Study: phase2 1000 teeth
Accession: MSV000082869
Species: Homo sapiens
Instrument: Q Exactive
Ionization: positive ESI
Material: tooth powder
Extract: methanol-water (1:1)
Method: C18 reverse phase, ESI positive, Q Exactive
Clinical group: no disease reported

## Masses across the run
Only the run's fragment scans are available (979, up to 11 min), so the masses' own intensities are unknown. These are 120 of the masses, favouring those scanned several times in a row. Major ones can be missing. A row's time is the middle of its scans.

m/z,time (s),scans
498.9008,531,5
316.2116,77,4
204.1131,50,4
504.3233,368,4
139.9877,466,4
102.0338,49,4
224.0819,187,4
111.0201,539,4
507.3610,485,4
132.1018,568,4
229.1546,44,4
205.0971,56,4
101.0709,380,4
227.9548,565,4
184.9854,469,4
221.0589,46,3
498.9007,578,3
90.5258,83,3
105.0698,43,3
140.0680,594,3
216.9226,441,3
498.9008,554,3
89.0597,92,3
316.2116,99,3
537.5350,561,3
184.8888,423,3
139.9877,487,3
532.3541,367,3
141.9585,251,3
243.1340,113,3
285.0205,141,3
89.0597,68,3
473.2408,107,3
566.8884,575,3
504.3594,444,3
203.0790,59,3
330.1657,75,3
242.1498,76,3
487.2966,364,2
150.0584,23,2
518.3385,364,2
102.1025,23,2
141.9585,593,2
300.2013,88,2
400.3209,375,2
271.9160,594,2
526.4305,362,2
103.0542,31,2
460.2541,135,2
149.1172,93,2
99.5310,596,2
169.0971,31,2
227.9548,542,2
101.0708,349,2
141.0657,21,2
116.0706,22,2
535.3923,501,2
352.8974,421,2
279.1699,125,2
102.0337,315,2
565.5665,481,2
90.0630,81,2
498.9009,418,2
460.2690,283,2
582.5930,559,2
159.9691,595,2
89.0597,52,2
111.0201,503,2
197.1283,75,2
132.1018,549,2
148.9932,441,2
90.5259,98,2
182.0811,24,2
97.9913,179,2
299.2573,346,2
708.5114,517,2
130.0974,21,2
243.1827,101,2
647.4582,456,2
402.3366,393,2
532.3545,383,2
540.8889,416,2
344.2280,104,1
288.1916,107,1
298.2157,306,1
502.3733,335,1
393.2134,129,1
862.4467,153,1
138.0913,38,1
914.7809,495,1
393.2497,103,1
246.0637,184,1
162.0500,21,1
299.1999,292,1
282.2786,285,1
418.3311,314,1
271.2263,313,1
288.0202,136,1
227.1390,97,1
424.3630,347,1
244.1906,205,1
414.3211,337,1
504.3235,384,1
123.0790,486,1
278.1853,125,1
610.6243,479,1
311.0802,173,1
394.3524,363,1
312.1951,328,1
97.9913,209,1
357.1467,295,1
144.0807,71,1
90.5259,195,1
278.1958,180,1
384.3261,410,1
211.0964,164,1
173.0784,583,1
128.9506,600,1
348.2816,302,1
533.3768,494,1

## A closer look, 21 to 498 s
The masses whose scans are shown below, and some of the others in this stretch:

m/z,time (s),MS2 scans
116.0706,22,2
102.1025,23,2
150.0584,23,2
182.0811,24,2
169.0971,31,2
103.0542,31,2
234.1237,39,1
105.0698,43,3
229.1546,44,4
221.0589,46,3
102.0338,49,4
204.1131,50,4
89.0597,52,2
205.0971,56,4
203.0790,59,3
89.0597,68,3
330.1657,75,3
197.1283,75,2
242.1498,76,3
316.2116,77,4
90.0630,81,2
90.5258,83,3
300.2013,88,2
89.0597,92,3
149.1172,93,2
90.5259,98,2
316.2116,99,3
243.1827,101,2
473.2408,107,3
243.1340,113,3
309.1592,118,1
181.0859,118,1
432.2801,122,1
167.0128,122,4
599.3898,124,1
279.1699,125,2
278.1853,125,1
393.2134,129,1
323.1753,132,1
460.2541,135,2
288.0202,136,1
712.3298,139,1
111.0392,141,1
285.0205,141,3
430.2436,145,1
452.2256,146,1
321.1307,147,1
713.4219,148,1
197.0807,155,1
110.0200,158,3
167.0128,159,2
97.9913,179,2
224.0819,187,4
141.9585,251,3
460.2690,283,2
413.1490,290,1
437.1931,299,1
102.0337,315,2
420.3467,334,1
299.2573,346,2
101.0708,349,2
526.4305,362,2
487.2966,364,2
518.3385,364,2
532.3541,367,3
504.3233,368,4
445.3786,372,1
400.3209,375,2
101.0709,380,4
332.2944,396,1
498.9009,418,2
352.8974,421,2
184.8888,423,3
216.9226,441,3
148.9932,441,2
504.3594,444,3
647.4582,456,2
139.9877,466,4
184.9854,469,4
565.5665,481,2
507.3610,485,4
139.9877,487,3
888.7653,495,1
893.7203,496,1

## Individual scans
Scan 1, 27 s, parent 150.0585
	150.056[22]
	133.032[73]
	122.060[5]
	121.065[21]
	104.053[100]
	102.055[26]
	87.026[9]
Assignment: [M+H]+ of C5H11NO2S, probably Methionine, CSCCC(N)C(=O)O.
Possible structures for C5H11NO2S [M+H]+ (probability): Methionine, CSCCC(N)C(=O)O 0.89; not listed 0.11
Peak assignments: 87.026 C4H7S+ (CH5NO2 lost); 102.055 C4H8NO2+ (CH4S lost); 104.053 C4H10NS+ (CH2O2 lost); 133.032 C5H9O2S+ (NH3 lost)

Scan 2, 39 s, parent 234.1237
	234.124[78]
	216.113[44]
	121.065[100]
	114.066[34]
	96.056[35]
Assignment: Ion C12H16N3O2+, likely [M+H]+ of C12H15N3O2; structure open.
Peak assignments: 96.056 C4H6N3+; 114.066 C4H8N3O+; 121.065 C8H9O+; 216.113 C12H14N3O+ (H2O lost); 234.124 C12H16N3O2+ (precursor)

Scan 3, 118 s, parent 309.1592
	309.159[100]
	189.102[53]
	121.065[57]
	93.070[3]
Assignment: Ion C19H21N2O2+, likely [M+H]+ of C19H20N2O2; structure open.
Peak assignments: 93.070 C7H9+; 121.065 C8H9O+; 189.102 C11H13N2O+; 309.159 C19H21N2O2+ (precursor)

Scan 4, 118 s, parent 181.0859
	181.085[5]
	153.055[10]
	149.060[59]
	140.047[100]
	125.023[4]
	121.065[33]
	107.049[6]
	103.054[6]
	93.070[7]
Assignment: Level 3: related to the [M+H]+ ion of 4-Allyl-2,6-dimethoxyphenol, C=CCc1cc(OC)c(O)c(OC)c1, with -CH2 (-14.0157 Da). (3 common, 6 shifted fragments) That gives C10H12O3 ([M+H]+). Most simply one CH2 fewer (demethylated form or lower homolog), position undetermined.
Peak assignments: 103.054 C8H7+ (C2H6O3 lost); 107.049 C7H7O+ (C3H6O2 lost); 121.065 C8H9O+ (C2H4O2 lost); 125.023 C6H5O3+ (C4H8 lost); 140.047 C7H8O3+•; 149.060 C9H9O2+ (CH4O lost); 153.055 C8H9O3+ (C2H4 lost); 181.085 C10H13O3+ (precursor)

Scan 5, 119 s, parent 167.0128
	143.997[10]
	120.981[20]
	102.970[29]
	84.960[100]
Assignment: Likely inorganic or metal-containing ion.

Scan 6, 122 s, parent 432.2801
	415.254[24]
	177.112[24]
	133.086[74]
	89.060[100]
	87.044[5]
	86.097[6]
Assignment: [M+NH4]+ of C18H38O10, probably Nonaethylene glycol, OCCOCCOCCOCCOCCOCCOCCOCCOCCO.
Possible structures for C18H38O10 [M+NH4]+ (probability): Nonaethylene glycol, OCCOCCOCCOCCOCCOCCOCCOCCOCCO 0.88; not listed 0.12
Peak assignments: 87.044 C4H7O2+; 89.060 C4H9O2+ (piece *CCOCCO); 133.086 C6H13O3+ (piece *CCOCCOCCO); 177.112 C8H17O4+ (piece *CCOCCOCCOCCO); 415.254 C18H39O10+ (NH3 lost)

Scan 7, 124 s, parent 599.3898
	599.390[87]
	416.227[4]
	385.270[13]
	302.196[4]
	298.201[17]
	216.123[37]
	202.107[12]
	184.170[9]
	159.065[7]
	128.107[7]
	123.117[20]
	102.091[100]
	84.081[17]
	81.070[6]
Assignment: Candidate ion formulas, none certain: C31H55N2O9+ 0.64. Under C31H55N2O9+: fragment formulas: 416.227 C20H34NO8+, 385.270 C20H37N2O5+, 302.196 C15H28NO5+, 298.201 C16H28NO4+, 216.123 C10H18NO4+, 202.107 C9H16NO4+, 184.170 C11H22NO+, 159.065 C7H11O4+, 128.107 C7H14NO+, 123.117 C9H15+, 102.091 C5H12NO+, 84.081 C5H10N+, 81.070 C6H9+.

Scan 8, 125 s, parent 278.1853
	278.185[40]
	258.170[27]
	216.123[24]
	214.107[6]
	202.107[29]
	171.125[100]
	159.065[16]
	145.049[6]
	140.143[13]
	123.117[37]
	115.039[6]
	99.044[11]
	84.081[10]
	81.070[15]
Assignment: Fragments with one fitting formula: 140.143 C9H18N+, 123.117 C9H15+, 99.044 C5H7O2+, 84.081 C5H10N+, 81.070 C6H9+.

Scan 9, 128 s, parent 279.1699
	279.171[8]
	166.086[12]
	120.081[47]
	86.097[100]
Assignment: Tentatively H-Leu-Phe-OH, CC(C)CC(N)C(=O)NC(Cc1ccccc1)C(=O)O or a related isomer (C15H22N2O3, [M+H]+).
Peak assignments: 86.097 C5H12N+; 120.081 C8H10N+; 166.086 C9H12NO2+; 279.171 C15H23N2O3+ (precursor)

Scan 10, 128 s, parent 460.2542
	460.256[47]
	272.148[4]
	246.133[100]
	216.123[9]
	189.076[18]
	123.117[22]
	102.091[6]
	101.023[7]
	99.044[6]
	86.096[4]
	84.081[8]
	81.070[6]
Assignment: Ion C22H38NO9+, likely [M+H]+ of C22H37NO9; structure open.
Possible structures for C22H37NO9 [M+H]+ (probability): COC(=O)CCC(=O)OC1CC(C)(C)N(CCOC(=O)CCC(=O)OCCO)C(C)(C)C1 (in silico) 0.20; not listed 0.80
Peak assignments: 81.070 C6H9+; 84.081 C5H10N+; 86.096 C5H12N+; 99.044 C5H7O2+; 101.023 C4H5O3+; 102.091 C5H12NO+; 123.117 C9H15+; 189.076 C8H13O5+; 216.123 C10H18NO4+; 246.133 C11H20NO5+; 272.148 C13H22NO5+; 460.256 C22H38NO9+ (precursor)

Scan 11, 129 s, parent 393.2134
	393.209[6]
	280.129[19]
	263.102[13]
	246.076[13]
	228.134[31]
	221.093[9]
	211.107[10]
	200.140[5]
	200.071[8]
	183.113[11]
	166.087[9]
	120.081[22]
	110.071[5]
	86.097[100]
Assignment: Tentatively Leu-Asn-Phe, CC(C)CC(N)C(=O)NC(CC(N)=O)C(=O)NC(Cc1ccccc1)C(=O)O or a related isomer (C19H28N4O5, [M+H]+).
Possible structures for C19H28N4O5 [M+H]+ (probability): Leu-Asn-Phe, CC(C)CC(N)C(=O)NC(CC(N)=O)C(=O)NC(Cc1ccccc1)C(=O)O 0.30; Ile-Asn-Phe, CCC(C)C(N)C(=O)NC(CC(N)=O)C(=O)NC(Cc1ccccc1)C(=O)O 0.10; not listed 0.60
Peak assignments: 86.097 C5H12N+; 110.071 C5H8N3+; 120.081 C8H10N+; 166.087 C9H12NO2+; 183.113 C9H15N2O2+; 200.071 C12H10NO2+; 200.140 C9H18N3O2+; 211.107 C10H15N2O3+; 221.093 C11H13N2O3+; 228.134 C10H18N3O3+; 246.076 C13H12NO4+; 263.102 C13H15N2O4+; 280.129 C13H18N3O4+; 393.209 C19H29N4O5+ (precursor)

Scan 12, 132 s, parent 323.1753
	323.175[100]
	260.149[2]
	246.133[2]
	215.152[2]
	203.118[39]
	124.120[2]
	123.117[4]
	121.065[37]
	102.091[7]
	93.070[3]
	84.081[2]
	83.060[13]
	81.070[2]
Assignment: The ion is C20H23N2O2+.
Possible structures for C20H23N2O2 [M]+ (probability): Cc1n(CCc2ccc(O)cc2)cc[n+]1CCc1ccc(O)cc1 (in silico) 0.13; not listed 0.87
Peak assignments: 81.070 C6H9+; 83.060 C4H7N2+; 84.081 C5H10N+; 93.070 C7H9+; 102.091 C5H12NO+; 121.065 C8H9O+; 123.117 C9H15+; 203.118 C12H15N2O+; 323.175 C20H23N2O2+ (precursor)

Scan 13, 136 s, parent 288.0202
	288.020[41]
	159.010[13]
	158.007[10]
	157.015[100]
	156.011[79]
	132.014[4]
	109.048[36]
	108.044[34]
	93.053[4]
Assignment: [M+H]+ of C10H10ClN3O3S, probably Cc1onc(NS(=O)(=O)c2ccc(N)cc2)c1Cl.
Possible structures for C10H10ClN3O3S [M+H]+ (probability): Cc1onc(NS(=O)(=O)c2ccc(N)cc2)c1Cl 0.73; not listed 0.27
Peak assignments: 108.044 C6H6NO+; 156.011 C6H6NO2S+ (piece *S(=O)(=O)c1ccc(N)cc1); 159.010 C6H7O3S+; 288.020 C10H11ClN3O3S+ (precursor)

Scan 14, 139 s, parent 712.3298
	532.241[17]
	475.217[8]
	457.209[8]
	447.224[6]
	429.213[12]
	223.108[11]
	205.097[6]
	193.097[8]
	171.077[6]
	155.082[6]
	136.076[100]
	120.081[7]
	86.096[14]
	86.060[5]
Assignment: Ion C34H46N7O10+, likely [M+H]+ of C34H45N7O10; structure open.
Possible structures for C34H45N7O10 [M+H]+ (probability): CC(C)CC(NC(=O)C1CCC(=O)N1)C(=O)NC(CO)C(=O)NC(Cc1ccc(O)cc1)C(=O)NCC(=O)NC(Cc1ccc(O)cc1)C(N)=O (in silico) 0.11; CCC(C)C(NC(=O)C1CCC(=O)N1)C(=O)NC(CO)C(=O)NC(Cc1ccc(O)cc1)C(=O)NCC(=O)NC(Cc1ccc(O)cc1)C(N)=O (in silico) 0.03; not listed 0.86
Peak assignments: 86.060 C4H8NO+; 86.096 C5H12N+; 120.081 C8H10N+; 136.076 C8H10NO+; 155.082 C7H11N2O2+; 171.077 C7H11N2O3+; 193.097 C10H13N2O2+; 205.097 C11H13N2O2+; 223.108 C11H15N2O3+; 447.224 C22H31N4O6+; 532.241 C25H34N5O8+

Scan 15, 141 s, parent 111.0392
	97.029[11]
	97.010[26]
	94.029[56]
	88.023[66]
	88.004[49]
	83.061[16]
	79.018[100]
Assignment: Not annotated.

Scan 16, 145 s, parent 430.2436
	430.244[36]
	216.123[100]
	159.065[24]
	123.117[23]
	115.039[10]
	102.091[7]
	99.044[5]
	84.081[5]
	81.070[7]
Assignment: [M+H]+ of C21H35NO8, probably COC(=O)CCC(=O)OCCN1C(C)(C)CC(OC(=O)CCC(=O)OC)CC1(C)C. Likely class: Carboxylic acids and derivatives.
Possible structures for C21H35NO8 [M+H]+ (probability): COC(=O)CCC(=O)OCCN1C(C)(C)CC(OC(=O)CCC(=O)OC)CC1(C)C 0.78; not listed 0.22
Peak assignments: 81.070 C6H9+; 84.081 C5H10N+ tetrahydropyridinium (piperidine type); 99.044 C5H7O2+; 102.091 C5H12NO+; 115.039 C5H7O3+ (piece *C(=O)CCC(=O)OC); 123.117 C9H15+; 159.065 C7H11O4+ (piece *CCOC(=O)CCC(=O)OC); 216.123 C10H18NO4+; 430.244 C21H36NO8+ (precursor)

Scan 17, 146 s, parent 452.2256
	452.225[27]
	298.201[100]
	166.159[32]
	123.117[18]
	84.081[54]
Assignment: Comes out with scan 16, and together they fit one molecule, C21H35NO8, as [M+H]+ there and [M+Na]+ here. Tentatively COC(=O)CCC(=O)OCCN1C(C)(C)CC(OC(=O)CCC(=O)OC)CC1(C)C (C21H35NO8, [M+Na]+).
Possible structures for C21H35NO8 [M+Na]+ (probability): COC(=O)CCC(=O)OCCN1C(C)(C)CC(OC(=O)CCC(=O)OC)CC1(C)C 0.52; not listed 0.48
Peak assignments: 84.081 C5H10N+; 123.117 C9H15+; 166.159 C11H20N+; 298.201 C16H28NO4+; 452.225 C21H35NNaO8+ (precursor)

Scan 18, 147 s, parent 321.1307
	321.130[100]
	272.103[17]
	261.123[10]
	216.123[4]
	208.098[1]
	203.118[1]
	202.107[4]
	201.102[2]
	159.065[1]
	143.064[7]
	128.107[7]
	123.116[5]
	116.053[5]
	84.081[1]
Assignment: The ion is C15H22NaO6+. Another ion of the same compound would help confirm this.

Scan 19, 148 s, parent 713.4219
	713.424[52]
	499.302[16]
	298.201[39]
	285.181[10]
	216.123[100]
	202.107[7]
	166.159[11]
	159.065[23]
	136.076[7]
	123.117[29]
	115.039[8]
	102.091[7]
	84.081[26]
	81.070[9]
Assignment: Ion formula probably C36H61N2O12+.
Peak assignments: 81.070 C6H9+; 84.081 C5H10N+; 102.091 C5H12NO+; 115.039 C5H7O3+; 123.117 C9H15+; 136.076 C8H10NO+; 159.065 C7H11O4+; 166.159 C11H20N+; 202.107 C9H16NO4+; 216.123 C10H18NO4+; 285.181 C14H25N2O4+; 298.201 C16H28NO4+; 499.302 C25H43N2O8+; 713.424 C36H61N2O12+ (precursor)

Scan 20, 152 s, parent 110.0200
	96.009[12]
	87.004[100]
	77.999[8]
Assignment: Likely inorganic or metal-containing ion.

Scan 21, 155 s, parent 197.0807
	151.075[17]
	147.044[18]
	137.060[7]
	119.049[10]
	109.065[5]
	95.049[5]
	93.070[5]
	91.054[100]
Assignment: Ion C10H13O4+, likely [M+H]+ of C10H12O4; structure open.
Peak assignments: 91.054 C7H7+; 93.070 C7H9+; 95.049 C6H7O+; 109.065 C7H9O+ (C3H4O3 lost); 119.049 C8H7O+ (C2H6O3 lost); 137.060 C8H9O2+ (C2H4O2 lost); 147.044 C9H7O2+; 151.075 C9H11O2+ (CH2O2 lost)

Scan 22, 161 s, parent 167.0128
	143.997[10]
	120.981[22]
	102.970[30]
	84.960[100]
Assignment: Likely inorganic or metal-containing ion.

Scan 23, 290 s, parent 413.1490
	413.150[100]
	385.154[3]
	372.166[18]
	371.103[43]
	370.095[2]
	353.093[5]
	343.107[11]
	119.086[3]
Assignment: Neutral losses: C3H6 to 371.103. Fragments with one fitting formula: 119.086 C9H11+.

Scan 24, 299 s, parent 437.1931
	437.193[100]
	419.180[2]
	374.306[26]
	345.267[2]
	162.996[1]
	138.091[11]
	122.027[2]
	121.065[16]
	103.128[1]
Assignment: The ion is C24H30NaO6+. Another ion of the same compound would help confirm this.

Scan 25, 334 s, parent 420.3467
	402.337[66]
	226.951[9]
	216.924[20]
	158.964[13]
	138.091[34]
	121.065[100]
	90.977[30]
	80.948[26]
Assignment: Neutral losses: H2O to 402.337. Candidate ion formulas, none certain: C26H46NO3+ 0.92. Top candidate: [M+H]+ of C26H45NO3. Under C26H46NO3+: fragment formulas: 402.337 C26H44NO2+, 138.091 C8H12NO+, 121.065 C8H9O+.

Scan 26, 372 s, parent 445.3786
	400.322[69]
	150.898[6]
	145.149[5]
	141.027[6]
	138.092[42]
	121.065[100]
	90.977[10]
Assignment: Ion C28H49N2O2+, likely [M+NH4]+ of C28H45NO2; structure open.
Peak assignments: 121.065 C8H9O+; 138.092 C8H12NO+; 400.322 C26H42NO2+ (C2H7N lost)

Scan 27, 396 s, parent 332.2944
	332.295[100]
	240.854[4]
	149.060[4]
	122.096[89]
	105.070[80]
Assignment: Tentatively phenylethylamide 331, CCCCCCCCCCCCCC(=O)NCCc1ccccc1 or a related isomer (C22H37NO, [M+H]+).
Possible structures for C22H37NO [M+H]+ (probability): phenylethylamide 331, CCCCCCCCCCCCCC(=O)NCCc1ccccc1 0.12; not listed 0.88
Peak assignments: 105.070 C8H9+; 122.096 C8H12N+; 332.295 C22H38NO+ (precursor)

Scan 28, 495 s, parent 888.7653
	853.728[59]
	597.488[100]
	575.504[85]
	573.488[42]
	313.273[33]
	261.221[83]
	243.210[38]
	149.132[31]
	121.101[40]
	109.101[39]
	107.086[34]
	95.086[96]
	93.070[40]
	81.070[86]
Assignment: The ion is C55H102NO7+.
Peak assignments: 81.070 C6H9+; 93.070 C7H9+; 95.086 C7H11+; 107.086 C8H11+; 109.101 C8H13+; 121.101 C9H13+; 149.132 C11H17+; 243.210 C18H27+; 261.221 C18H29O+; 313.273 C19H37O3+; 573.488 C37H65O4+; 575.504 C37H67O4+; 853.728 C55H97O6+ (H2O + NH3 lost)

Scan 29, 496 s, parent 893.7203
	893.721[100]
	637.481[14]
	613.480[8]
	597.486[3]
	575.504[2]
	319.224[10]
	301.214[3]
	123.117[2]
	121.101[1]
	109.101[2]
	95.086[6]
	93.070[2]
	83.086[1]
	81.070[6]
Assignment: Ion formula probably C55H98NaO7+.
Peak assignments: 81.070 C6H9+; 83.086 C6H11+; 93.070 C7H9+; 95.086 C7H11+; 109.101 C8H13+; 121.101 C9H13+; 123.117 C9H15+; 301.214 C18H30NaO2+; 319.224 C18H32NaO3+; 575.504 C37H67O4+; 637.481 C39H66NaO5+; 893.721 C55H98NaO7+ (precursor)

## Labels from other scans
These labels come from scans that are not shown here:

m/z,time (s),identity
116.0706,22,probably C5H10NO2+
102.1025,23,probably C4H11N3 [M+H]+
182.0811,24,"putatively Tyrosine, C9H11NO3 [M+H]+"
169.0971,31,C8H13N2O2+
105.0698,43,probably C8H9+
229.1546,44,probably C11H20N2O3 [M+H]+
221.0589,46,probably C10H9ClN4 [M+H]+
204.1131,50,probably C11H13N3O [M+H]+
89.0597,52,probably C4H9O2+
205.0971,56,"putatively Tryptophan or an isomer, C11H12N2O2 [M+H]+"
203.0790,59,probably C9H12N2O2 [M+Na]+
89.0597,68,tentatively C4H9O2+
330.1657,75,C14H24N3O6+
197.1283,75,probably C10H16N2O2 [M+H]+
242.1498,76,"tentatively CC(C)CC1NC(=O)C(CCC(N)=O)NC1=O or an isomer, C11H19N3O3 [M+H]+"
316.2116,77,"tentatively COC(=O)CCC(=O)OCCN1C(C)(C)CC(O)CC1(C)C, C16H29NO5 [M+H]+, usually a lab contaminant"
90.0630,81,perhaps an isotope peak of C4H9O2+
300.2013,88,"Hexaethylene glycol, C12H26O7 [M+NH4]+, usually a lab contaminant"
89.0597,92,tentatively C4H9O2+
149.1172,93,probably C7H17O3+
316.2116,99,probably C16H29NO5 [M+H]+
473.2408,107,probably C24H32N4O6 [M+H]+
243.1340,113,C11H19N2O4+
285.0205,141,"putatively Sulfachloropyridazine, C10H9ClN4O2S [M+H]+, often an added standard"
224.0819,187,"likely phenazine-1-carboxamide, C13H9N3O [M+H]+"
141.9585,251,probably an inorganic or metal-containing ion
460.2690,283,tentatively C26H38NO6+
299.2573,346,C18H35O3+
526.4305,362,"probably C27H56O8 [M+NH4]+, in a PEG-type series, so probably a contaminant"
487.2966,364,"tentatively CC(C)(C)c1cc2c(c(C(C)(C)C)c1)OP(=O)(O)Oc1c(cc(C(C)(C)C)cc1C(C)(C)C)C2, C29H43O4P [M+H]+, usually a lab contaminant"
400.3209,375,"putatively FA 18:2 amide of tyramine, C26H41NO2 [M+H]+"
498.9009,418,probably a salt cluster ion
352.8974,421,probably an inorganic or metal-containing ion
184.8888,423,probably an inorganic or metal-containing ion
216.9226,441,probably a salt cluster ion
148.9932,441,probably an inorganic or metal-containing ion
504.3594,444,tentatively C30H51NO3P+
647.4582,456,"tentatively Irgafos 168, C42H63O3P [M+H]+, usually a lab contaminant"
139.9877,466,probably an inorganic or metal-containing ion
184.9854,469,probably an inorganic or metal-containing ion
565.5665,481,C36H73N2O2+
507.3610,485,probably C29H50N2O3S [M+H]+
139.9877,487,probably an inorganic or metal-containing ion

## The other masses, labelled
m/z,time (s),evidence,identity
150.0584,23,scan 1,"likely Methionine, C5H11NO2S [M+H]+"
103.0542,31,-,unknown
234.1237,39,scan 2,probably C12H15N3O2 [M+H]+
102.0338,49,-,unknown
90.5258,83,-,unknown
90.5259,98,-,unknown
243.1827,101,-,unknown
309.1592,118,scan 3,probably C19H20N2O2 [M+H]+
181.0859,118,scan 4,probably C10H12O3 [M+H]+
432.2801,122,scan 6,"likely Nonaethylene glycol, C18H38O10 [M+NH4]+, usually a lab contaminant"
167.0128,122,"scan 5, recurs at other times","probably an inorganic or metal-containing ion (perhaps background, or a peak's tail)"
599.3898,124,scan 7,unknown
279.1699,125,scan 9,"tentatively H-Leu-Phe-OH or an isomer, C15H22N2O3 [M+H]+"
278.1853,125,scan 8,unknown
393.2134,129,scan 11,"tentatively Leu-Asn-Phe or an isomer, C19H28N4O5 [M+H]+"
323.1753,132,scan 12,C20H23N2O2+
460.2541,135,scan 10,probably C22H37NO9 [M+H]+
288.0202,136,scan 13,"likely Cc1onc(NS(=O)(=O)c2ccc(N)cc2)c1Cl, C10H10ClN3O3S [M+H]+, often an added standard"
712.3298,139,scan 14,probably C34H45N7O10 [M+H]+
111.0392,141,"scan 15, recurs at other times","unknown (perhaps background, or a peak's tail)"
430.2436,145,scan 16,"likely COC(=O)CCC(=O)OCCN1C(C)(C)CC(OC(=O)CCC(=O)OC)CC1(C)C, C21H35NO8 [M+H]+, usually a lab contaminant"
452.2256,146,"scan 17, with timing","probably [M+Na]+ of the molecule that gives 430.2436 (C21H35NO8), usually a lab contaminant"
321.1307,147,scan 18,probably C15H22NaO6+
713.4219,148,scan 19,tentatively C36H61N2O12+
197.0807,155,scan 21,probably C10H12O4 [M+H]+
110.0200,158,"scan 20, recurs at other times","probably an inorganic or metal-containing ion (perhaps background, or a peak's tail)"
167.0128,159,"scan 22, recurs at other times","probably an inorganic or metal-containing ion (perhaps background, or a peak's tail)"
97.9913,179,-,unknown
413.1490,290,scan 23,unknown
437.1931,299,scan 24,probably C24H30NaO6+
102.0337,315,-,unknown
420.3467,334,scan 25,unknown
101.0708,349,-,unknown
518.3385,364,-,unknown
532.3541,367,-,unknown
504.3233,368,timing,"probably [M+NH4]+ of the molecule that gives 487.2966 (C29H43O4P), usually a lab contaminant"
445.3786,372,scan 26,probably C28H45NO2 [M+NH4]+
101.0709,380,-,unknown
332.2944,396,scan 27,"tentatively phenylethylamide 331 or an isomer, C22H37NO [M+H]+"
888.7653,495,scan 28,C55H102NO7+
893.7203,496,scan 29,tentatively C55H98NaO7+

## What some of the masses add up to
- At 145 s, 2 masses probably come from one molecule, likely COC(=O)CCC(=O)OCCN1C(C)(C)CC(OC(=O)CCC(=O)OC)CC1(C)C (C21H35NO8), usually a lab contaminant: 430.2436 [M+H]+ and 452.2256 [M+Na]+.
- At 364 s, 2 masses probably come from one molecule, tentatively CC(C)(C)c1cc2c(c(C(C)(C)C)c1)OP(=O)(O)Oc1c(cc(C(C)(C)C)cc1C(C)(C)C)C2 (C29H43O4P), usually a lab contaminant: 487.2966 [M+H]+ and 504.3233 [M+NH4]+.